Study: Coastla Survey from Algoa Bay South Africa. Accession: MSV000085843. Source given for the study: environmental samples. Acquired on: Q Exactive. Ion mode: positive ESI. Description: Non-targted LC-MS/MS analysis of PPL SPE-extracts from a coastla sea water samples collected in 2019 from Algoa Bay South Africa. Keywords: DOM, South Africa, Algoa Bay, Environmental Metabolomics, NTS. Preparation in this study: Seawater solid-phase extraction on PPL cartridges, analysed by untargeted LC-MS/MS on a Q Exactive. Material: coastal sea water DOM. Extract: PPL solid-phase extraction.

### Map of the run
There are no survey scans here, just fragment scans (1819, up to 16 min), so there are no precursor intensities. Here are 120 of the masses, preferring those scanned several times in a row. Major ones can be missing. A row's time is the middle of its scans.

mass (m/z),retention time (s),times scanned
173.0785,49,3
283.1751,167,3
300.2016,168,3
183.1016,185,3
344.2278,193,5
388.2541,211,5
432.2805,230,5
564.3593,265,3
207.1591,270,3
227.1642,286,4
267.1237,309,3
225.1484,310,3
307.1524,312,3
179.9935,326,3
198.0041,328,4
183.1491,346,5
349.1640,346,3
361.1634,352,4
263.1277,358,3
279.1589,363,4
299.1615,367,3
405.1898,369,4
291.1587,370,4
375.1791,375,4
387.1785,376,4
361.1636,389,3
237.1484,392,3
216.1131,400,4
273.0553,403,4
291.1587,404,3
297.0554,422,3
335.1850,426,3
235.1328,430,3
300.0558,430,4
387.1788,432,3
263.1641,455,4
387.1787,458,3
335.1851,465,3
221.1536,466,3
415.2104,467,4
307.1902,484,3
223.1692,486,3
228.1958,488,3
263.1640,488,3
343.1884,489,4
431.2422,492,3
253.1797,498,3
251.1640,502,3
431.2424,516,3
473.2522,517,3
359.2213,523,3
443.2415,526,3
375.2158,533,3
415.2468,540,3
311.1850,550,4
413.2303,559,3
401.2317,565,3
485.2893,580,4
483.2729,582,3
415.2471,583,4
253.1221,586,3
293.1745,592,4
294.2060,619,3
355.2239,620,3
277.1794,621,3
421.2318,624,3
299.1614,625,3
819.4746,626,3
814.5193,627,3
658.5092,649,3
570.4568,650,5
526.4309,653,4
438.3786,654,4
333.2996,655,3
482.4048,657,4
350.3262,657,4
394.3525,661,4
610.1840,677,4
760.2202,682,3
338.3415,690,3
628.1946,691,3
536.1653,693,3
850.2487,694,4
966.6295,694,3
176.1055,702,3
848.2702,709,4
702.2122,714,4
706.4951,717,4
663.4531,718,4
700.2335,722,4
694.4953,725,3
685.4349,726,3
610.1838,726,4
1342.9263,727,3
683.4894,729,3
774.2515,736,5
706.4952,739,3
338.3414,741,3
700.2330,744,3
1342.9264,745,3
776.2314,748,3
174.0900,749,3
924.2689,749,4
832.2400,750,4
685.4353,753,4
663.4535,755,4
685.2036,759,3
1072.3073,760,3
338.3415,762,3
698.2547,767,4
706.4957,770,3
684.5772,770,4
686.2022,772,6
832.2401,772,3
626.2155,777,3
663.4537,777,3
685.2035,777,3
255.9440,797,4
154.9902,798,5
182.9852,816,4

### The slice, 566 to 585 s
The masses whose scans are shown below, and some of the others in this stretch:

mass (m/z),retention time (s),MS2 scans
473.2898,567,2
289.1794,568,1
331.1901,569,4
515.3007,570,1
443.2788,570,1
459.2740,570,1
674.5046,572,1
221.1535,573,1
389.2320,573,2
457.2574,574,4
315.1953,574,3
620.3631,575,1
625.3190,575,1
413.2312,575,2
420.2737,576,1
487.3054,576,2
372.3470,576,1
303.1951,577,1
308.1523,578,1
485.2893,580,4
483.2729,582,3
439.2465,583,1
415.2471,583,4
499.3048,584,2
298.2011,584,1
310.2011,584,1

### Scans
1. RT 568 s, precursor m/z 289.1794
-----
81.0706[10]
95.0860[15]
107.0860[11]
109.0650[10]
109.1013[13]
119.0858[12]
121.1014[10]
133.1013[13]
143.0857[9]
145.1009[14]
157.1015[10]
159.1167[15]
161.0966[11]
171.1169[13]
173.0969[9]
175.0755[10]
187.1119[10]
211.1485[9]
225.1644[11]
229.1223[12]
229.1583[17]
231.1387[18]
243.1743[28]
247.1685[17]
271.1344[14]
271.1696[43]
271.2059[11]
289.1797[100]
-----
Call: The ion is C18H25O3+. (p = 0.98).
Peak formulas, by exact mass:
- 81.0706 = C6H9+
- 95.0860 = C7H11+
- 107.0860 = C8H11+
- 109.0650 = C7H9O+
- 109.1013 = C8H13+
- 119.0858 = C9H11+
- 143.0857 = C11H11+
- 157.1015 = C12H13+
- 161.0966 = C11H13O+
- 171.1169 = C13H15+
- 173.0969 = C12H13O+
- 175.0755 = C11H11O2+
- 187.1119 = C13H15O+
- 211.1485 = C16H19+ (loss of C2H6O3)
- 225.1644 = C17H21+ (loss of CH2O2 + H2O)
- 229.1223 = C15H17O2+ (loss of C3H8O)
- 229.1583 = C16H21O+ (loss of C2H4O2)
- 231.1387 = C15H19O2+ (loss of C3H6O)
- 243.1743 = C17H23O+ (loss of CH2O2)
- 271.1696 = C18H23O2+ (loss of H2O)
- 289.1797 = precursor

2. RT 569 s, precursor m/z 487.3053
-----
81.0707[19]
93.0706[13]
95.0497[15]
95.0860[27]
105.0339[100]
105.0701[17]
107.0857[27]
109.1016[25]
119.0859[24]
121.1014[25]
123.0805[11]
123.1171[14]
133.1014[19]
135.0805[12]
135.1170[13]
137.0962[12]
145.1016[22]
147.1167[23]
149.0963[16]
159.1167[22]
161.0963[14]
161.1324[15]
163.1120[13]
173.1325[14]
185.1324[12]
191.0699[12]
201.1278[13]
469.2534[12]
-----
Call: Best ion formula, uncertain: C29H43O6+. A better scan would help confirm this. (p = 0.67).
Peak formulas, by exact mass:
- 81.0707 = C6H9+
- 93.0706 = C7H9+
- 95.0497 = C6H7O+
- 95.0860 = C7H11+
- 105.0339 = C7H5O+
- 105.0701 = C8H9+
- 107.0857 = C8H11+
- 109.1016 = C8H13+
- 119.0859 = C9H11+
- 123.0805 = C8H11O+
- 123.1171 = C9H15+
- 135.1170 = C10H15+
- 137.0962 = C9H13O+
- 147.1167 = C11H15+
- 149.0963 = C10H13O+
- 161.0963 = C11H13O+
- 161.1324 = C12H17+
- 163.1120 = C11H15O+
- 173.1325 = C13H17+
- 185.1324 = C14H17+
- 191.0699 = C11H11O3+
- 201.1278 = C14H17O+

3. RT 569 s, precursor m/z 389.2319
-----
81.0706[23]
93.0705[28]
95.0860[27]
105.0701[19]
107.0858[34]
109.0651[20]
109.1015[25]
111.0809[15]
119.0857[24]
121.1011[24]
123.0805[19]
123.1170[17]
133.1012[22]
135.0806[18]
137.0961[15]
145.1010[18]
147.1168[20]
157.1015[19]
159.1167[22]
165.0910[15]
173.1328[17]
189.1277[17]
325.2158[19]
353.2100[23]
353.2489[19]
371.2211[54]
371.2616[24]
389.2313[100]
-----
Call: The ion is C23H33O5+. (p = 0.97).
Peak formulas, by exact mass:
- 81.0706 = C6H9+
- 93.0705 = C7H9+
- 95.0860 = C7H11+
- 105.0701 = C8H9+
- 107.0858 = C8H11+
- 109.0651 = C7H9O+
- 109.1015 = C8H13+
- 111.0809 = C7H11O+
- 119.0857 = C9H11+
- 123.0805 = C8H11O+
- 123.1170 = C9H15+
- 137.0961 = C9H13O+
- 147.1168 = C11H15+
- 157.1015 = C12H13+
- 165.0910 = C10H13O2+
- 173.1328 = C13H17+
- 189.1277 = C13H17O+
- 389.2313 = precursor

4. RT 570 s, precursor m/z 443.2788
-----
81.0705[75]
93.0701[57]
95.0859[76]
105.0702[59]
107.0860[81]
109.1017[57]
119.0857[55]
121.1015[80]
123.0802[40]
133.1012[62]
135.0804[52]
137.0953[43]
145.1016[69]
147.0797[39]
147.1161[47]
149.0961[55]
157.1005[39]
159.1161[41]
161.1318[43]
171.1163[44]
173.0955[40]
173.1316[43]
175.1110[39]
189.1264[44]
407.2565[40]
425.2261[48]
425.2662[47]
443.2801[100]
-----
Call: Best ion formula, uncertain: C27H39O5+. (p = 0.89).
Peak formulas, by exact mass:
- 81.0705 = C6H9+
- 93.0701 = C7H9+
- 95.0859 = C7H11+
- 105.0702 = C8H9+
- 107.0860 = C8H11+
- 109.1017 = C8H13+
- 119.0857 = C9H11+
- 123.0802 = C8H11O+
- 149.0961 = C10H13O+
- 171.1163 = C13H15+
- 443.2801 = precursor

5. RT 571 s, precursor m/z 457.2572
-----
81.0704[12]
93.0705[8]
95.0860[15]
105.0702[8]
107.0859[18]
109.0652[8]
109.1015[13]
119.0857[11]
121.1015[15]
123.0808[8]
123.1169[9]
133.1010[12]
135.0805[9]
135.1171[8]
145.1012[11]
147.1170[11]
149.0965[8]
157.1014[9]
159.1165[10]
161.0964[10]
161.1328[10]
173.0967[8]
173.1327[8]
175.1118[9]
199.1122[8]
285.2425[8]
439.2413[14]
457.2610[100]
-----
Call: Best ion formula, uncertain: C27H37O6+. A better scan would help confirm this. (p = 0.71).
Peak formulas, by exact mass:
- 81.0704 = C6H9+
- 93.0705 = C7H9+
- 95.0860 = C7H11+
- 105.0702 = C8H9+
- 107.0859 = C8H11+
- 109.0652 = C7H9O+
- 109.1015 = C8H13+
- 119.0857 = C9H11+
- 123.0808 = C8H11O+
- 123.1169 = C9H15+
- 135.1171 = C10H15+
- 147.1170 = C11H15+
- 149.0965 = C10H13O+
- 157.1014 = C12H13+
- 161.0964 = C11H13O+
- 161.1328 = C12H17+
- 173.0967 = C12H13O+
- 173.1327 = C13H17+
- 175.1118 = C12H15O+
- 199.1122 = C14H15O+
- 457.2610 = precursor

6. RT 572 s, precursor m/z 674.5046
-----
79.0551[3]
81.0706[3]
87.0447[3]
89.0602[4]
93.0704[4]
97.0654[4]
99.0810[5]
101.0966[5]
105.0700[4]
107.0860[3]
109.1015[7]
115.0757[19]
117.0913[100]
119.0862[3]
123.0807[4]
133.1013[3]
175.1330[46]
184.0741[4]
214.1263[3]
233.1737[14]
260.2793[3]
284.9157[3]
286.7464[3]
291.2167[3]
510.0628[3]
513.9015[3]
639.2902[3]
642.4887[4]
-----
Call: [M+NH4]+ of C33H68O12; best candidate, uncertain: PPG (11), CC(O)COC(C)COC(C)COC(C)COC(C)COC(C)COC(C)COC(C)COC(C)COC(C)COC(C)CO. (p = 0.69). Class: Organooxygen compounds.
Peak formulas, by exact mass:
- 89.0602 = C4H9O2+
- 99.0810 = C6H11O+
- 101.0966 = C6H13O+
- 109.1015 = C8H13+
- 115.0757 = C6H11O2+
- 117.0913 = C6H13O2+
- 123.0807 = C8H11O+
- 175.1330 = C9H19O3+
Chance of each structure for C33H68O12 [M+NH4]+:
- PPG (11), CC(O)COC(C)COC(C)COC(C)COC(C)COC(C)COC(C)COC(C)COC(C)COC(C)COC(C)CO (0.69)
- none of these (0.31)

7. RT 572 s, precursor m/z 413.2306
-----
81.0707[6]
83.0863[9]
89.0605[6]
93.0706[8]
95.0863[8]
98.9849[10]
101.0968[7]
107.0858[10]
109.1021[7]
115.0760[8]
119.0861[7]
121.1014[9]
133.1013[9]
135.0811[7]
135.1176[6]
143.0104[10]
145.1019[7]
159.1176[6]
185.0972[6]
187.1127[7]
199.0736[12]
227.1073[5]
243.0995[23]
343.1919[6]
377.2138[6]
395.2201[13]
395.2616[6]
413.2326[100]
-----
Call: Best ion formula, uncertain: C25H33O5+. A better scan would help confirm this. (p = 0.70).
Peak formulas, by exact mass:
- 81.0707 = C6H9+
- 83.0863 = C6H11+
- 93.0706 = C7H9+
- 95.0863 = C7H11+
- 101.0968 = C6H13O+
- 107.0858 = C8H11+
- 109.1021 = C8H13+
- 115.0760 = C6H11O2+
- 119.0861 = C9H11+
- 135.1176 = C10H15+
- 185.0972 = C13H13O+
- 187.1127 = C13H15O+
- 227.1073 = C15H15O2+
- 343.1919 = C21H27O4+ (loss of C4H6O)
- 413.2326 = precursor

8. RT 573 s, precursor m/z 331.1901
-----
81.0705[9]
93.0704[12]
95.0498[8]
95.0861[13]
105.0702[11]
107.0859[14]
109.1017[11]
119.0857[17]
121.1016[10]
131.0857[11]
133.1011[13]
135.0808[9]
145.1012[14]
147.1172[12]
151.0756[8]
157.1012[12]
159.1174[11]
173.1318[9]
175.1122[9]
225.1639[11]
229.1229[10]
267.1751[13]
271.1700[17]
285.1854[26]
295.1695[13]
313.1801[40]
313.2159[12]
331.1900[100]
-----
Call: The ion is C20H27O4+. (p = 1.00).
Peak formulas, by exact mass:
- 81.0705 = C6H9+
- 93.0704 = C7H9+
- 95.0498 = C6H7O+
- 95.0861 = C7H11+
- 105.0702 = C8H9+
- 107.0859 = C8H11+
- 109.1017 = C8H13+
- 119.0857 = C9H11+
- 131.0857 = C10H11+
- 147.1172 = C11H15+
- 151.0756 = C9H11O2+
- 157.1012 = C12H13+
- 175.1122 = C12H15O+
- 225.1639 = C17H21+
- 229.1229 = C15H17O2+
- 267.1751 = C19H23O+ (loss of CH2O2 + H2O)
- 271.1700 = C18H23O2+ (loss of C2H4O2)
- 285.1854 = C19H25O2+ (loss of CH2O2)
- 295.1695 = C20H23O2+ (loss of 2 H2O)
- 313.1801 = C20H25O3+ (loss of H2O)
- 331.1900 = precursor

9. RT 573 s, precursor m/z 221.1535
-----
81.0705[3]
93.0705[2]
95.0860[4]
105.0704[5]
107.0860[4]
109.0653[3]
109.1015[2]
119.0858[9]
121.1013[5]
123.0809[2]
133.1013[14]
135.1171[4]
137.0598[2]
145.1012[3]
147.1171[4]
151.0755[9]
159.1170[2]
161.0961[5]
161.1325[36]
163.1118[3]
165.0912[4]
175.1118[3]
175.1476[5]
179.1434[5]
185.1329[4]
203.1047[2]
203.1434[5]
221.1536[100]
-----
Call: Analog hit: Dihydrojasmonic Acid | CCCCCC1C(=O)CCC1CC(=O)O | [M+H-H2O]+ | delta +26.0157 | +C2H2. 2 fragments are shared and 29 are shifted. That gives C14H21O2+. Reads as C2H2 more (two carbons and a double bond). The link is tentative.
Peak formulas, by exact mass:
- 81.0705 = C6H9+
- 93.0705 = C7H9+
- 95.0860 = C7H11+
- 105.0704 = C8H9+
- 107.0860 = C8H11+
- 109.0653 = C7H9O+
- 109.1015 = C8H13+
- 119.0858 = C9H11+
- 123.0809 = C8H11O+ (loss of C6H10O)
- 135.1171 = C10H15+ (loss of C4H6O2)
- 147.1171 = C11H15+ (loss of C3H6O2)
- 151.0755 = C9H11O2+ (loss of C5H10)
- 161.0961 = C11H13O+ (loss of C3H8O)
- 161.1325 = C12H17+ (loss of C2H4O2)
- 165.0912 = C10H13O2+ (loss of C4H8)
- 175.1476 = C13H19+ (loss of CH2O2)
- 179.1434 = C12H19O+ (loss of C2H2O)
- 185.1329 = C14H17+ (loss of 2 H2O)
- 203.1434 = C14H19O+ (loss of H2O)
- 221.1536 = precursor

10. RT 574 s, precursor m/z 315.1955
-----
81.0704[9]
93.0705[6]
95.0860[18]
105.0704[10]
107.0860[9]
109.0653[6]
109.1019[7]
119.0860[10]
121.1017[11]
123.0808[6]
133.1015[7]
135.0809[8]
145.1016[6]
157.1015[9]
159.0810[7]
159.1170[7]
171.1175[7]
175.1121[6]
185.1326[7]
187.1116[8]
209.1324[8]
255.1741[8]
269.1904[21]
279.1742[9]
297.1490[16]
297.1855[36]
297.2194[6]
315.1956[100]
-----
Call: The ion is C20H27O3+. (p = 1.00).
Peak formulas, by exact mass:
- 81.0704 = C6H9+
- 93.0705 = C7H9+
- 95.0860 = C7H11+
- 105.0704 = C8H9+
- 107.0860 = C8H11+
- 109.0653 = C7H9O+
- 109.1019 = C8H13+
- 119.0860 = C9H11+
- 123.0808 = C8H11O+
- 157.1015 = C12H13+
- 159.0810 = C11H11O+
- 171.1175 = C13H15+
- 175.1121 = C12H15O+
- 185.1326 = C14H17+
- 187.1116 = C13H15O+
- 209.1324 = C16H17+
- 255.1741 = C18H23O+ (loss of C2H4O2)
- 269.1904 = C19H25O+ (loss of CH2O2)
- 279.1742 = C20H23O+ (loss of 2 H2O)
- 297.1855 = C20H25O2+ (loss of H2O)
- 315.1956 = precursor

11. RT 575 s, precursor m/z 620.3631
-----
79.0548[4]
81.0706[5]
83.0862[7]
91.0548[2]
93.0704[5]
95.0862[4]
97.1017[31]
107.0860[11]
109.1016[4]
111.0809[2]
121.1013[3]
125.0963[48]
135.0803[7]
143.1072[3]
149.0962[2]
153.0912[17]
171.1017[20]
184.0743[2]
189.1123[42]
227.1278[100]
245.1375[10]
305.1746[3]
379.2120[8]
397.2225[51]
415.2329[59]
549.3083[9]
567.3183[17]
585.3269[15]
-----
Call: Best ion formula, uncertain: C30H54NO12+.
Peak formulas, by exact mass:
- 81.0706 = C6H9+
- 83.0862 = C6H11+
- 93.0704 = C7H9+
- 97.1017 = C7H13+
- 107.0860 = C8H11+
- 109.1016 = C8H13+
- 125.0963 = C8H13O+
- 153.0912 = C9H13O2+
- 171.1017 = C9H15O3+
- 189.1123 = C9H17O4+
- 227.1278 = C12H19O4+
- 397.2225 = C21H33O7+
- 415.2329 = C21H35O8+
- 549.3083 = C30H45O9+
- 567.3183 = C30H47O10+ (loss of 2 H2O + NH3)
- 585.3269 = C30H49O11+ (loss of H2O + NH3)

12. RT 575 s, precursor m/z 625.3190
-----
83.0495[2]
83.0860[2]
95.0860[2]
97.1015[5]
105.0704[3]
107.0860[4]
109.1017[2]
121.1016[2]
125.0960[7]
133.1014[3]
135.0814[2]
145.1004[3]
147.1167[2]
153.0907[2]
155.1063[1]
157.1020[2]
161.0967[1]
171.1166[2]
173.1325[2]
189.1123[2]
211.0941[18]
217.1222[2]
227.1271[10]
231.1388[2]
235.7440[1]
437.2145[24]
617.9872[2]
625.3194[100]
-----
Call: Best ion formula, uncertain: C30H50NaO12+.
Peak formulas, by exact mass:
- 83.0495 = C5H7O+
- 83.0860 = C6H11+
- 95.0860 = C7H11+
- 97.1015 = C7H13+
- 105.0704 = C8H9+
- 107.0860 = C8H11+
- 109.1017 = C8H13+
- 125.0960 = C8H13O+
- 147.1167 = C11H15+
- 153.0907 = C9H13O2+
- 155.1063 = C9H15O2+
- 157.1020 = C12H13+
- 161.0967 = C11H13O+
- 171.1166 = C13H15+
- 173.1325 = C13H17+
- 189.1123 = C9H17O4+
- 211.0941 = C9H16NaO4+
- 217.1222 = C14H17O2+
- 231.1388 = C15H19O2+
- 437.2145 = C21H34NaO8+
- 625.3194 = precursor

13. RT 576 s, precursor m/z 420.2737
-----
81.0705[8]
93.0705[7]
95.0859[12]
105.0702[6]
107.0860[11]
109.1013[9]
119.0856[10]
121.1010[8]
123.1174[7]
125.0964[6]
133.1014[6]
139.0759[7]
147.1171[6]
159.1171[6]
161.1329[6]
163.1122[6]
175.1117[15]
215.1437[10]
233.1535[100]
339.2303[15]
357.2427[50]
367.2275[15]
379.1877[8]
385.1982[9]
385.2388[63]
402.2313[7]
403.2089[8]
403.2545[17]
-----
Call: Best ion formula, uncertain: C24H38NO5+. Another ion of the same compound would help confirm this. (p = 0.76).
Peak formulas, by exact mass:
- 81.0705 = C6H9+
- 93.0705 = C7H9+
- 95.0859 = C7H11+
- 105.0702 = C8H9+
- 107.0860 = C8H11+
- 109.1013 = C8H13+
- 119.0856 = C9H11+
- 123.1174 = C9H15+
- 125.0964 = C8H13O+
- 139.0759 = C8H11O2+
- 147.1171 = C11H15+
- 161.1329 = C12H17+
- 163.1122 = C11H15O+
- 175.1117 = C12H15O+
- 215.1437 = C15H19O+
- 233.1535 = C15H21O2+
- 357.2427 = C23H33O3+ (loss of CH5NO2)
- 367.2275 = C24H31O3+ (loss of 2 H2O + NH3)
- 385.2388 = C24H33O4+ (loss of H2O + NH3)

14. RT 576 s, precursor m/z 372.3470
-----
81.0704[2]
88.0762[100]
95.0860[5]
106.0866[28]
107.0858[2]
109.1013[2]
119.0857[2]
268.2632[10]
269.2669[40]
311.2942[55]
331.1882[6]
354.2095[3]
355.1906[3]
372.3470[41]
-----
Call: C22H46NO3+; most likely C22H45NO3 as [M+H]+. No structure assigned. (p = 0.95). Class: Fatty Acyls.
Peak formulas, by exact mass:
- 88.0762 = C4H10NO+
- 95.0860 = C7H11+
- 106.0866 = C4H12NO2+
- 268.2632 = C17H34NO+
- 311.2942 = C20H39O2+ (loss of C2H7NO)
- 372.3470 = precursor
Chance of each structure for C22H45NO3 [M+H]+:
- N,N-bis(2-hydroxyethyl)octadecanamide, CCCCCCCCCCCCCCCCCC(=O)N(CCO)CCO (0.14)
- 2-(2-hydroxyethylamino)ethyl octadecanoate, CCCCCCCCCCCCCCCCCC(=O)OCCNCCO (0.14)
- none of these (0.72)

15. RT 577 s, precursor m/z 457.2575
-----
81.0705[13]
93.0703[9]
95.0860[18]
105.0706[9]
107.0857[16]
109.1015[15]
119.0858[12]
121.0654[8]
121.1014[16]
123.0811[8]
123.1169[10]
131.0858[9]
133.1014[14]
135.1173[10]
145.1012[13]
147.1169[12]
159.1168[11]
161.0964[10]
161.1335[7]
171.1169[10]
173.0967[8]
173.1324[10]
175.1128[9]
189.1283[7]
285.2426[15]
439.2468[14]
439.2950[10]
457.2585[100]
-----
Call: Best ion formula, uncertain: C27H37O6+. (p = 0.84).
Peak formulas, by exact mass:
- 81.0705 = C6H9+
- 93.0703 = C7H9+
- 95.0860 = C7H11+
- 105.0706 = C8H9+
- 107.0857 = C8H11+
- 109.1015 = C8H13+
- 119.0858 = C9H11+
- 121.0654 = C8H9O+
- 123.0811 = C8H11O+
- 123.1169 = C9H15+
- 131.0858 = C10H11+
- 135.1173 = C10H15+
- 147.1169 = C11H15+
- 161.0964 = C11H13O+
- 161.1335 = C12H17+
- 171.1169 = C13H15+
- 173.0967 = C12H13O+
- 173.1324 = C13H17+
- 175.1128 = C12H15O+
- 189.1283 = C13H17O+
- 457.2585 = precursor

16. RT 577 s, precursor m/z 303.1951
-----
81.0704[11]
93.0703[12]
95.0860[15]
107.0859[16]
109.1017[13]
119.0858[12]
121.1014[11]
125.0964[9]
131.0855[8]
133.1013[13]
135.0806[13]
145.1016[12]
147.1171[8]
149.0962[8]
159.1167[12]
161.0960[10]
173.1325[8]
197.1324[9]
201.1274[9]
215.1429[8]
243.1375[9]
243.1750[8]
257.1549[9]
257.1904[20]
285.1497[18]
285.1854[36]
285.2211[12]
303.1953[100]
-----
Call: The ion is C19H27O3+. (p = 1.00).
Peak formulas, by exact mass:
- 81.0704 = C6H9+
- 93.0703 = C7H9+
- 95.0860 = C7H11+
- 107.0859 = C8H11+
- 109.1017 = C8H13+
- 119.0858 = C9H11+
- 125.0964 = C8H13O+
- 131.0855 = C10H11+
- 147.1171 = C11H15+
- 149.0962 = C10H13O+
- 161.0960 = C11H13O+
- 173.1325 = C13H17+
- 197.1324 = C15H17+
- 201.1274 = C14H17O+
- 215.1429 = C15H19O+ (loss of C4H8O2)
- 243.1750 = C17H23O+ (loss of C2H4O2)
- 257.1549 = C17H21O2+ (loss of C2H6O)
- 257.1904 = C18H25O+ (loss of CH2O2)
- 285.1854 = C19H25O2+ (loss of H2O)
- 303.1953 = precursor
Chance of each structure for C19H26O3 [M+H]+:
- Allethrin, C=CCC1=C(C)C(OC(=O)C2C(C=C(C)C)C2(C)C)CC1=O (0.12)
- none of these (0.88)

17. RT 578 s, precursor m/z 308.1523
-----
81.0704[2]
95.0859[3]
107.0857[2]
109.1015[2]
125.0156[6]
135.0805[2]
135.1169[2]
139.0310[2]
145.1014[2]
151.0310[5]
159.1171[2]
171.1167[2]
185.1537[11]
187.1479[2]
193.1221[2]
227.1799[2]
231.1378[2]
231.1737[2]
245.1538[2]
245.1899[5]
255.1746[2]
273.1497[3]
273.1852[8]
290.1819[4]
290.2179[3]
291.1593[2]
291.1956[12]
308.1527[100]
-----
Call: Low-mass fragments fit 171.1167 C13H15+, 135.1169 C10H15+, 109.1015 C8H13+, 107.0857 C8H11+, 95.0859 C7H11+, 81.0704 C6H9+.

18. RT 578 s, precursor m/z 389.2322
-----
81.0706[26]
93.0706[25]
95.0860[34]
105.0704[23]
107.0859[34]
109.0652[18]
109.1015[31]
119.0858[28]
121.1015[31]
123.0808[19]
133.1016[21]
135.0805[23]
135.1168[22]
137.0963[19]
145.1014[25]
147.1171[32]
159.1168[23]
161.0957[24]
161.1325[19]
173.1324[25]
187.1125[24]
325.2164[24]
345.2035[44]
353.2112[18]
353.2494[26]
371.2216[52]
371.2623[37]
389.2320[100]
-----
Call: Best ion formula, uncertain: C23H33O5+. A better scan would help confirm this. (p = 0.87).
Peak formulas, by exact mass:
- 81.0706 = C6H9+
- 93.0706 = C7H9+
- 95.0860 = C7H11+
- 105.0704 = C8H9+
- 107.0859 = C8H11+
- 109.0652 = C7H9O+
- 109.1015 = C8H13+
- 119.0858 = C9H11+
- 123.0808 = C8H11O+
- 135.1168 = C10H15+
- 137.0963 = C9H13O+
- 147.1171 = C11H15+
- 161.0957 = C11H13O+
- 161.1325 = C12H17+
- 173.1324 = C13H17+
- 187.1125 = C13H15O+
- 325.2164 = C22H29O2+ (loss of CH2O2 + H2O)
- 353.2112 = C23H29O3+ (loss of 2 H2O)
- 371.2216 = C23H31O4+ (loss of H2O)
- 389.2320 = precursor

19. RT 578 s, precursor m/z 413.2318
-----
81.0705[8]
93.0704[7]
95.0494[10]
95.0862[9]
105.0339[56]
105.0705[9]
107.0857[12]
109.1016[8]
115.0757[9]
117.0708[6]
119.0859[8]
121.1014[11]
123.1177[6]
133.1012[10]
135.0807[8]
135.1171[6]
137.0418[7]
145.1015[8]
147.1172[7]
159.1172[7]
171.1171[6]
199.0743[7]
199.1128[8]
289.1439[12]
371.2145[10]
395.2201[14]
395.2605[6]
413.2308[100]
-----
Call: The ion is C25H33O5+. (p = 0.94).
Peak formulas, by exact mass:
- 81.0705 = C6H9+
- 93.0704 = C7H9+
- 95.0494 = C6H7O+
- 95.0862 = C7H11+
- 105.0339 = C7H5O+
- 105.0705 = C8H9+
- 107.0857 = C8H11+
- 109.1016 = C8H13+
- 115.0757 = C6H11O2+
- 117.0708 = C9H9+
- 119.0859 = C9H11+
- 123.1177 = C9H15+
- 135.1171 = C10H15+
- 147.1172 = C11H15+
- 171.1171 = C13H15+
- 199.1128 = C14H15O+
- 289.1439 = C17H21O4+
- 413.2308 = precursor

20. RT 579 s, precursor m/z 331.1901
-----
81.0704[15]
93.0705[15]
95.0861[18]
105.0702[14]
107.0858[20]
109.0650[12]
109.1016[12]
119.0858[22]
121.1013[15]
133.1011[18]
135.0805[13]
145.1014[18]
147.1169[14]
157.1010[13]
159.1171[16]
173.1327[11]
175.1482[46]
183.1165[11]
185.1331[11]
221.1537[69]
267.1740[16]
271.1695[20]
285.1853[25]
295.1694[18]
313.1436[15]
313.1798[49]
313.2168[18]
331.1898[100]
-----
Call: The ion is C20H27O4+. (p = 0.99).
Peak formulas, by exact mass:
- 81.0704 = C6H9+
- 93.0705 = C7H9+
- 95.0861 = C7H11+
- 105.0702 = C8H9+
- 107.0858 = C8H11+
- 109.0650 = C7H9O+
- 109.1016 = C8H13+
- 119.0858 = C9H11+
- 147.1169 = C11H15+
- 157.1010 = C12H13+
- 173.1327 = C13H17+
- 175.1482 = C13H19+
- 183.1165 = C14H15+
- 185.1331 = C14H17+
- 221.1537 = C14H21O2+
- 267.1740 = C19H23O+ (loss of CH2O2 + H2O)
- 271.1695 = C18H23O2+ (loss of C2H4O2)
- 285.1853 = C19H25O2+ (loss of CH2O2)
- 295.1694 = C20H23O2+ (loss of 2 H2O)
- 313.1798 = C20H25O3+ (loss of H2O)
- 331.1898 = precursor

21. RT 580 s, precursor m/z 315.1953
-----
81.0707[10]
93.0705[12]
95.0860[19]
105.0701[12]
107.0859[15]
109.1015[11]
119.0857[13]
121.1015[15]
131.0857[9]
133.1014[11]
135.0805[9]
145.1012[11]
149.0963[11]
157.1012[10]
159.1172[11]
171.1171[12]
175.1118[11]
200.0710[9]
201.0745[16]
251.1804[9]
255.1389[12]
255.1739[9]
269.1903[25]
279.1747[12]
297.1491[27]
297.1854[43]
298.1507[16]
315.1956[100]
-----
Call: The ion is C20H27O3+. (p = 1.00).
Peak formulas, by exact mass:
- 81.0707 = C6H9+
- 93.0705 = C7H9+
- 95.0860 = C7H11+
- 105.0701 = C8H9+
- 107.0859 = C8H11+
- 109.1015 = C8H13+
- 119.0857 = C9H11+
- 131.0857 = C10H11+
- 149.0963 = C10H13O+
- 157.1012 = C12H13+
- 171.1171 = C13H15+
- 175.1118 = C12H15O+
- 251.1804 = C19H23+ (loss of CH2O2 + H2O)
- 255.1389 = C17H19O2+ (loss of C3H8O)
- 269.1903 = C19H25O+ (loss of CH2O2)
- 279.1747 = C20H23O+ (loss of 2 H2O)
- 297.1854 = C20H25O2+ (loss of H2O)
- 315.1956 = precursor

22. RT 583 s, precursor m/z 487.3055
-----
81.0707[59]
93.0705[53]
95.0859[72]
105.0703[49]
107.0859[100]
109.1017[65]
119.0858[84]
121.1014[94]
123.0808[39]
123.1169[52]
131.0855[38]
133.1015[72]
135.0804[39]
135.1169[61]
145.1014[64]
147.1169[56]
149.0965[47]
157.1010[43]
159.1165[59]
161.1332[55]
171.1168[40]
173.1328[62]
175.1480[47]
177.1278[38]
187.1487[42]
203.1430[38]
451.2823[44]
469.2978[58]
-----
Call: Best ion formula, uncertain: C29H43O6+. (p = 0.74).
Peak formulas, by exact mass:
- 81.0707 = C6H9+
- 93.0705 = C7H9+
- 95.0859 = C7H11+
- 105.0703 = C8H9+
- 107.0859 = C8H11+
- 109.1017 = C8H13+
- 119.0858 = C9H11+
- 123.0808 = C8H11O+
- 123.1169 = C9H15+
- 131.0855 = C10H11+
- 135.1169 = C10H15+
- 147.1169 = C11H15+
- 149.0965 = C10H13O+
- 157.1010 = C12H13+
- 161.1332 = C12H17+
- 171.1168 = C13H15+
- 173.1328 = C13H17+
- 175.1480 = C13H19+
- 177.1278 = C12H17O+
- 187.1487 = C14H19+
- 203.1430 = C14H19O+

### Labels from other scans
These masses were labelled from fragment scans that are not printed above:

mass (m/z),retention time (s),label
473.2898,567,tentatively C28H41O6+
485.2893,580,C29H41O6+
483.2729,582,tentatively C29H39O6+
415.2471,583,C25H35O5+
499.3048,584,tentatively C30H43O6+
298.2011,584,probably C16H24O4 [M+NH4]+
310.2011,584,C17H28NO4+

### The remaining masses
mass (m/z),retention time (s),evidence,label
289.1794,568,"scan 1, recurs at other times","C18H25O3+ (perhaps background, or a peak's tail)"
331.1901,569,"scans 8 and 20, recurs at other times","C20H27O4+ (perhaps background, or a peak's tail)"
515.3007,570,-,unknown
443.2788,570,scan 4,tentatively C27H39O5+
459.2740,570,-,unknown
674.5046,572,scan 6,"tentatively PPG (11), C33H68O12 [M+NH4]+, usually a lab contaminant"
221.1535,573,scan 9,C14H21O2+
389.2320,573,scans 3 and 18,C23H33O5+
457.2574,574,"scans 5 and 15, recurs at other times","tentatively C27H37O6+ (perhaps background, or a peak's tail)"
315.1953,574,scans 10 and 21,C20H27O3+
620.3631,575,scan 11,tentatively C30H54NO12+
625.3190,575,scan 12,tentatively C30H50NaO12+
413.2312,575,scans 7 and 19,tentatively C25H33O5+
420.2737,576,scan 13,tentatively C24H38NO5+
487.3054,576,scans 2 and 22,tentatively C29H43O6+
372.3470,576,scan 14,probably C22H45NO3 [M+H]+
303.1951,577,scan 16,C19H27O3+
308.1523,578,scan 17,unknown
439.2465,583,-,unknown